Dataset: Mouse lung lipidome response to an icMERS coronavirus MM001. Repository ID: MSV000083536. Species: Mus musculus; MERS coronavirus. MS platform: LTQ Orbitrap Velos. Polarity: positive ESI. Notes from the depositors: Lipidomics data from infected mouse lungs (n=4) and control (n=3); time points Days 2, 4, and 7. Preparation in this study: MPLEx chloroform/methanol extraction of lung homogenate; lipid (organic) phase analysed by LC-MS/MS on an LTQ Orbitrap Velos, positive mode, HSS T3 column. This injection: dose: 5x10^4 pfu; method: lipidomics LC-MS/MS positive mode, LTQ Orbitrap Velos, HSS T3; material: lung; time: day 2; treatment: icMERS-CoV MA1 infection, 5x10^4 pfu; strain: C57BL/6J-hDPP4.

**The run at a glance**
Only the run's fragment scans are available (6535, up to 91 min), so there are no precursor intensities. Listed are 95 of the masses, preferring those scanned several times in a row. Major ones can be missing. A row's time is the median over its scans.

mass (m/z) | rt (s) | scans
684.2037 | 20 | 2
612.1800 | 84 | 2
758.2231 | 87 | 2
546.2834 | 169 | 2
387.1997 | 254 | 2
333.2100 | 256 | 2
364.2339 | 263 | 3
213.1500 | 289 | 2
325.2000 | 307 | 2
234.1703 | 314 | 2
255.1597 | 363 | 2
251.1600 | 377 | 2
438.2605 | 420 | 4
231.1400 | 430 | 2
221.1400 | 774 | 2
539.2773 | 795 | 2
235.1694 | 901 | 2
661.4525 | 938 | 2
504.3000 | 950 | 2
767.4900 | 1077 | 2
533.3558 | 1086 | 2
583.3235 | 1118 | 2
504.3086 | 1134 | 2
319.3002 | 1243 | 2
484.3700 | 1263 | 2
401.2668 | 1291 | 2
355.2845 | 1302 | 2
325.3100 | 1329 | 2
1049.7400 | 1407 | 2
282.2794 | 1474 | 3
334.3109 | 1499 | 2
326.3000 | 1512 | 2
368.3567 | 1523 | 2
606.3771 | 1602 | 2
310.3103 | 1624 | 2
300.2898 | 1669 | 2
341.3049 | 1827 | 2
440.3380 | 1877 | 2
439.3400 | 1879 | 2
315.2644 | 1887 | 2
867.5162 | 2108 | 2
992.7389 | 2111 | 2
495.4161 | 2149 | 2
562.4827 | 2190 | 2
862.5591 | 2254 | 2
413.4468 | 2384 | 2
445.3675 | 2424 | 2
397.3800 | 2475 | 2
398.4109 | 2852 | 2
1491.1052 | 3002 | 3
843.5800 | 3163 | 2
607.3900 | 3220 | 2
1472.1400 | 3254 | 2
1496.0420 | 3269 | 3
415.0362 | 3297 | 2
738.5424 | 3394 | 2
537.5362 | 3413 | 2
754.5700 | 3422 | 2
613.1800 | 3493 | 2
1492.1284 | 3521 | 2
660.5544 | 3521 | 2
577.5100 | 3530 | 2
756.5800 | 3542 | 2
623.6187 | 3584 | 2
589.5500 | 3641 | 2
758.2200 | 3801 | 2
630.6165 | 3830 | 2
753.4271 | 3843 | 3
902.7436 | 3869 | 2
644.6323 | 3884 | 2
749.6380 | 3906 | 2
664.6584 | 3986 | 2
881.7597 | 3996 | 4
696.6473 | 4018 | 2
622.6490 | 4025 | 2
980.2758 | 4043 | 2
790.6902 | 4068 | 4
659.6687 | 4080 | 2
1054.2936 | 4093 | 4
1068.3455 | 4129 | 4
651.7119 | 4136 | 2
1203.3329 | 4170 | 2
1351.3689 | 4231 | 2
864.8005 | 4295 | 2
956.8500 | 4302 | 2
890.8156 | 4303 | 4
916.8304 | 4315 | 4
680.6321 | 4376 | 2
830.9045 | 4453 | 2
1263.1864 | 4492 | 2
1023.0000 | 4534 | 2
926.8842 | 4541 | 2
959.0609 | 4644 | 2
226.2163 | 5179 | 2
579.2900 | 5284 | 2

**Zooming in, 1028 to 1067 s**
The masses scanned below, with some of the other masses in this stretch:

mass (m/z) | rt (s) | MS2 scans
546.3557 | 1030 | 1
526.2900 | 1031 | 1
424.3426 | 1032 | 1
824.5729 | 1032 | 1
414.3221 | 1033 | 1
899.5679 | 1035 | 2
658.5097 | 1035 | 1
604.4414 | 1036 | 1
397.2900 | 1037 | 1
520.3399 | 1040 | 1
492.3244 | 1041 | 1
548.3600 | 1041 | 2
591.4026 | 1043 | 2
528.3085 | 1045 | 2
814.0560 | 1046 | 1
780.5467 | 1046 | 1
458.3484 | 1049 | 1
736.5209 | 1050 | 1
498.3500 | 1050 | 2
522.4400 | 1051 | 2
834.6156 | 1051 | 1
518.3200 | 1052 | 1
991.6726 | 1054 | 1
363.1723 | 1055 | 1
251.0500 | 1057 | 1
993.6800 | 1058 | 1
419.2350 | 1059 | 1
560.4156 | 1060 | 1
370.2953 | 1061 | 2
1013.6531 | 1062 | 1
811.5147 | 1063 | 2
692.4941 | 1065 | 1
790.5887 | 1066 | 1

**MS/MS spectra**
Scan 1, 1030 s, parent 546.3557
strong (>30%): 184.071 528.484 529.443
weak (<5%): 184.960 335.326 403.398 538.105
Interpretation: Tentative composition C28H53NO7P+. Much of the strong signal is not assigned to this ion.

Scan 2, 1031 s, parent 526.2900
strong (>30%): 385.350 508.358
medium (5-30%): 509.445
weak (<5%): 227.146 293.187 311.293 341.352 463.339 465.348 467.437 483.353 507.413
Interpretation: Tentative composition C27H45NO7P+. This scan alone may not settle the call. Much of the strong signal is not assigned to this ion.

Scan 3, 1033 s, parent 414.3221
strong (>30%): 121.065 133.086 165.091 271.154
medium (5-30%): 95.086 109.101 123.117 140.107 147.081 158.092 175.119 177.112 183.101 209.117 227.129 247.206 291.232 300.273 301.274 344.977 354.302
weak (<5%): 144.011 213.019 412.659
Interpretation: Tentative composition C23H44NO5+. This scan alone may not settle the call.
Peak formulas, by exact mass:
- 95.086 C7H11+
- 109.101 C8H13+
- 121.065 C8H9O+
- 123.117 C9H15+
- 147.081 C10H11O+
- 165.091 C10H13O2+
- 183.101 C10H15O3+
- 209.117 C12H17O3+
- 227.129 C12H19O4+ (loss of C11H25NO)
- 271.154 C14H23O5+ (loss of C9H21N)
- 301.274 C18H37O3+ (loss of C5H7NO2)
- 354.302 C21H40NO3+ (loss of C2H4O2)

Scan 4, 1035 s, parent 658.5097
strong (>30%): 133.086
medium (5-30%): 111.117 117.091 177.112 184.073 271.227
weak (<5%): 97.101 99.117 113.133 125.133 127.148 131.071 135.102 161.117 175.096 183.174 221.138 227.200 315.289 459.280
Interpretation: C33H72NO11+; most likely C33H68O11 as [M+NH4]+. No structure assigned. Class: Organooxygen compounds.
Peak formulas, by exact mass:
- 111.117 C8H15+
- 117.091 C6H13O2+
- 131.071 C6H11O3+
- 133.086 C6H13O3+
- 177.112 C8H17O4+
- 271.227 C16H31O3+
Chance of each structure for C33H68O11 [M+NH4]+:
- 0.24 CC(C)CCCCCCCCCCOCCOCCOCCOCCOCCOCCOCCOCCOCCOCCO
- 0.20 C13-Alcohol-10-ethoxylate, CCCCCCCCCCCCCOCCOCCOCCOCCOCCOCCOCCOCCOCCOCCO
- 0.56 other

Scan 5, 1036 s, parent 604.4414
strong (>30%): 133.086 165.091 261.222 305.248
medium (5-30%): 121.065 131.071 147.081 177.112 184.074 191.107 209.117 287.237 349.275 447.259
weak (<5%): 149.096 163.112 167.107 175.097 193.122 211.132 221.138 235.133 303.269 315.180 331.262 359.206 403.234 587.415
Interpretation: C32H62NO9+; most likely C32H58O9 as [M+NH4]+. No structure assigned.
Peak formulas, by exact mass:
- 121.065 C8H9O+
- 131.071 C6H11O3+
- 147.081 C10H11O+
- 165.091 C10H13O2+
- 191.107 C12H15O2+
- 209.117 C12H17O3+
- 261.222 C18H29O+
- 287.237 C20H31O+
- 305.248 C20H33O2+
- 447.259 C22H39O9+ (loss of C10H23N)
- 587.415 C32H59O9+ (loss of NH3)
Chance of each structure for C32H58O9 [M+NH4]+:
- 0.07 CCCCCCCCCCc1ccc(OCCOCCOCCOCCOCCOCCOCCOCCO)cc1 (in silico)
- 0.04 CCCCCCCC(C)(C)c1ccc(OCCOCCOCCOCCOCCOCCOCCOCCO)cc1 (in silico)
- 0.89 other

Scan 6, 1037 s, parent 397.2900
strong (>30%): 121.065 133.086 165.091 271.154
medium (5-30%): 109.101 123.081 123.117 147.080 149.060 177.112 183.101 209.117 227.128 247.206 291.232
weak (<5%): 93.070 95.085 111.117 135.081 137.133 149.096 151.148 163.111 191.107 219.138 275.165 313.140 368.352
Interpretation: Low-mass fragments fit 123.117 C9H15+, 109.101 C8H13+. No formula scored well. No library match.

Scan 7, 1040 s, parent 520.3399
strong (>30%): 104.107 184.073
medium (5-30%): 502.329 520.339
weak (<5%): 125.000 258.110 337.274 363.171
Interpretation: lysophosphatidylcholine; LPC 18:2; C26H50NO7P; [M+H]+. Double-bond position and branching are not determined.
Peak formulas, by exact mass:
- 104.107 C5H14NO+
- 184.073 C5H15NO4P+
- 502.329 C26H49NO6P+ (loss of H2O)
- 520.339 C26H51NO7P+ precursor

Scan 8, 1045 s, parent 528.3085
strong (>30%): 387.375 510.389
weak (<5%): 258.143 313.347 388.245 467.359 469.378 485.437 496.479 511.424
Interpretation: Composition C27H47NO7P+; not identified further. This scan alone may not settle the call. Much of the strong signal is not assigned to this ion.

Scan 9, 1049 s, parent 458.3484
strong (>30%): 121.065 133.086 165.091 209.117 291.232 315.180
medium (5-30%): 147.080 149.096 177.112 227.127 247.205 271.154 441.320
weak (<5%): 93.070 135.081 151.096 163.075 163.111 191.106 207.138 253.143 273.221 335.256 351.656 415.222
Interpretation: [M+NH4]+ of C25H44O6; a weak lead is CCCCCCC(C)(C)c1ccc(OCCOCCOCCOCCOCCO)cc1 or something close to it.
Peak formulas, by exact mass:
- 121.065 C8H9O+
- 147.080 C10H11O+
- 149.096 C10H13O+
- 165.091 C10H13O2+
- 209.117 C12H17O3+
- 227.127 C12H19O4+
- 247.205 C17H27O+
- 271.154 C14H23O5+ (loss of C11H25NO)
- 315.180 C16H27O6+ (loss of C9H21N)
- 441.320 C25H45O6+ (loss of NH3)
Chance of each structure for C25H44O6 [M+NH4]+:
- 0.26 CCCCCCC(C)(C)c1ccc(OCCOCCOCCOCCOCCO)cc1
- 0.11 CCCCCCCCCc1ccc(OCCOCCOCCOCCOCCO)cc1
- 0.04 CCCCCC(C)(CC)c1ccc(OCCOCCOCCOCCOCCO)cc1
- 0.04 CCC(C)CCC(CC)c1ccc(OCCOCCOCCOCCOCCO)cc1
- 0.55 other

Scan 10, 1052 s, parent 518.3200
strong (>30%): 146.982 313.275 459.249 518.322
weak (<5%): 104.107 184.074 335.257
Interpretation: C24H50NNaO7P+; most likely C24H50NO7P as [M+Na]+. No structure assigned.
Peak formulas, by exact mass:
- 146.982 C2H5NaO4P+
- 313.275 C19H37O3+
- 459.249 C21H41NaO7P+ (loss of C3H9N)
- 518.322 C24H50NNaO7P+ precursor

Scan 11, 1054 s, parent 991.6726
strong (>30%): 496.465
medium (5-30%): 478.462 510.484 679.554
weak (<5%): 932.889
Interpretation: Tentative composition C48H101N2O14P2+. This scan alone may not settle the call.
Peak formulas, by exact mass:
- 478.462 C31H60NO2+
- 679.554 C38H81O5P2+

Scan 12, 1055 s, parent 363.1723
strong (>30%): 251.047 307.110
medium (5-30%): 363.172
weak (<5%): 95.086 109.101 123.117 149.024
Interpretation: Tentative composition C20H28O4P+. Class: Organic phosphoric acids and derivatives.
Peak formulas, by exact mass:
- 251.047 C12H12O4P+ (loss of C8H16)
- 307.110 C16H20O4P+ (loss of C4H8)
- 363.172 C20H28O4P+ precursor
Chance of each structure for C20H27O4P [M+H]+:
- 0.23 bis(4-tert-butylphenyl) hydrogen phosphate, CC(C)(C)c1ccc(OP(=O)(O)Oc2ccc(C(C)(C)C)cc2)cc1
- 0.08 bis(2-tert-butylphenyl) hydrogen phosphate, CC(C)(C)c1ccccc1OP(=O)(O)Oc1ccccc1C(C)(C)C
- 0.69 other

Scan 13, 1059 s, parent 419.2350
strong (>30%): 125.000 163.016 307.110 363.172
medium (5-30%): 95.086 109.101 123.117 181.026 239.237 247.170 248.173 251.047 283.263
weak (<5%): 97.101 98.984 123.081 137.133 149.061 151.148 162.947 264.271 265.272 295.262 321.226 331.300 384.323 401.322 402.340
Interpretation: Mass differences fit C4H8 to 363.172. Low-mass fragments fit 123.117 C9H15+, 109.101 C8H13+, 95.086 C7H11+. No formula scored well. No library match.

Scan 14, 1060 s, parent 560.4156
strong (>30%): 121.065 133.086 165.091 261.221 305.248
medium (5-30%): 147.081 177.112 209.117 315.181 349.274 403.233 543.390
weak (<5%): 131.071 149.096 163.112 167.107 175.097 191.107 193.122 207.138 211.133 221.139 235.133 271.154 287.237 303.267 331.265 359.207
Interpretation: C30H58NO8+; most likely C30H54O8 as [M+NH4]+. No structure assigned.
Peak formulas, by exact mass:
- 121.065 C8H9O+
- 147.081 C10H11O+
- 165.091 C10H13O2+
- 191.107 C12H15O2+
- 209.117 C12H17O3+
- 261.221 C18H29O+
- 287.237 C20H31O+
- 305.248 C20H33O2+
- 315.181 C16H27O6+
- 359.207 C18H31O7+
- 403.233 C20H35O8+ (loss of C10H23N)
- 543.390 C30H55O8+ (loss of NH3)
Chance of each structure for C30H54O8 [M+NH4]+:
- 0.12 CCCCCCCCCCc1ccc(OCCOCCOCCOCCOCCOCCOCCO)cc1 (in silico)
- 0.88 other

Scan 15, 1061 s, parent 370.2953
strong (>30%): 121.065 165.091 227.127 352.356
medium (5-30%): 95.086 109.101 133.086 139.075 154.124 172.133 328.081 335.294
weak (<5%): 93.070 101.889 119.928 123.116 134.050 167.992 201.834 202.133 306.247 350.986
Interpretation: C21H40NO4+; most likely C21H36O4 as [M+NH4]+. No structure assigned.
Peak formulas, by exact mass:
- 93.070 C7H9+
- 95.086 C7H11+
- 109.101 C8H13+
- 121.065 C8H9O+
- 123.116 C9H15+
- 139.075 C8H11O2+
- 154.124 C9H16NO+
- 165.091 C10H13O2+
- 172.133 C9H18NO2+ (loss of C12H22O2)
- 227.127 C12H19O4+ (loss of C9H21N)

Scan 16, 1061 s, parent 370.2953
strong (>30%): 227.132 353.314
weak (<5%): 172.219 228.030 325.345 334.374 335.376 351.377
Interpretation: Composition C21H40NO4+; not identified further. This scan alone may not settle the call. Much of the strong signal is not assigned to this ion.

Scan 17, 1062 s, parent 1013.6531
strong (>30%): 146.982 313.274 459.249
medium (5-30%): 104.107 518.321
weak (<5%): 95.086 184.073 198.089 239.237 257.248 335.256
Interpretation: Composition C48H100N2NaO14P2+; not identified further. Class: Glycerophospholipids.
Peak formulas, by exact mass:
- 104.107 C5H14NO+
- 146.982 C2H5NaO4P+

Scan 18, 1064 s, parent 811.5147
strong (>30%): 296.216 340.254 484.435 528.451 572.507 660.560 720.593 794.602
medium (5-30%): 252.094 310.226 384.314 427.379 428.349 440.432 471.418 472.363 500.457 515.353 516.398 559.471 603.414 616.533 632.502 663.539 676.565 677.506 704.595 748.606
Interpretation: Tentative composition C39H80KO14+. Another ion of the same compound would help confirm this.

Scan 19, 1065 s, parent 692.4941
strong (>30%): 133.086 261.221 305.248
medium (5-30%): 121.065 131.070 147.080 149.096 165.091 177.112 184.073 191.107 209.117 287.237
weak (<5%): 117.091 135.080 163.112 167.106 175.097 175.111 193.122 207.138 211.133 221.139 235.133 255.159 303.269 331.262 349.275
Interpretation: C36H70NO11+; most likely C36H66O11 as [M+NH4]+. No structure assigned.
Peak formulas, by exact mass:
- 121.065 C8H9O+
- 131.070 C6H11O3+
- 133.086 C6H13O3+
- 147.080 C10H11O+
- 149.096 C10H13O+
- 163.112 C11H15O+
- 165.091 C10H13O2+
- 175.097 C8H15O4+
- 177.112 C8H17O4+
- 191.107 C12H15O2+
- 209.117 C12H17O3+
- 261.221 C18H29O+
- 287.237 C20H31O+
- 305.248 C20H33O2+
Chance of each structure for C36H66O11 [M+NH4]+:
- 0.19 CCCCCCCCCCc1ccc(OCCOCCOCCOCCOCCOCCOCCOCCOCCOCCO)cc1 (in silico)
- 0.04 CCCCCCCCCCc1ccccc1OCCOCCOCCOCCOCCOCCOCCOCCOCCOCCO
- 0.77 other

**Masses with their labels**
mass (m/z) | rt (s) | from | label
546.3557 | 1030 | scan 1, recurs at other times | tentatively C28H53NO7P+ (the spectrum may be mixed) (perhaps background, or a peak's tail)
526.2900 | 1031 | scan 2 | tentatively C27H45NO7P+ (the spectrum may be mixed)
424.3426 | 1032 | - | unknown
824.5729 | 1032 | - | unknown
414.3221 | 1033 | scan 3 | tentatively C23H44NO5+
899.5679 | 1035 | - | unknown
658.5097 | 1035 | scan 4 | probably C33H68O11 [M+NH4]+
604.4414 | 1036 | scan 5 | probably C32H58O9 [M+NH4]+
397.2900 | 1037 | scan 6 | unknown
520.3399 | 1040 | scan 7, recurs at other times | LPC 18:2, C26H50NO7P [M+H]+ (perhaps background, or a peak's tail)
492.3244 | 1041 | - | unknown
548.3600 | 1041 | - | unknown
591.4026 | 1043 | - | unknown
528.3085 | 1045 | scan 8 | probably C27H47NO7P+ (the spectrum may be mixed)
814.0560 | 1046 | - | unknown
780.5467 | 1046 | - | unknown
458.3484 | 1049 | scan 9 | tentatively CCCCCCC(C)(C)c1ccc(OCCOCCOCCOCCOCCO)cc1 or an isomer, C25H44O6 [M+NH4]+, usually a lab contaminant
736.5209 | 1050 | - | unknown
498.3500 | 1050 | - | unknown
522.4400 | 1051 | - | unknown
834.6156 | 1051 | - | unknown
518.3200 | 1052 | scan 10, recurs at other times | probably C24H50NO7P [M+Na]+ (perhaps background, or a peak's tail)
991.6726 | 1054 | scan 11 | tentatively C48H101N2O14P2+
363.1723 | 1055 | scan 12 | tentatively C20H28O4P+
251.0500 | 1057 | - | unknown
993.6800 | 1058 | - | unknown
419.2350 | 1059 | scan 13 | unknown
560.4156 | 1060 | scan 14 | probably C30H54O8 [M+NH4]+
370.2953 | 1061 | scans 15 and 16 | probably C21H36O4 [M+NH4]+
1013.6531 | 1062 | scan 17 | C48H100N2NaO14P2+
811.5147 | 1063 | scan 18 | tentatively C39H80KO14+
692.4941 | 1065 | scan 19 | probably C36H66O11 [M+NH4]+
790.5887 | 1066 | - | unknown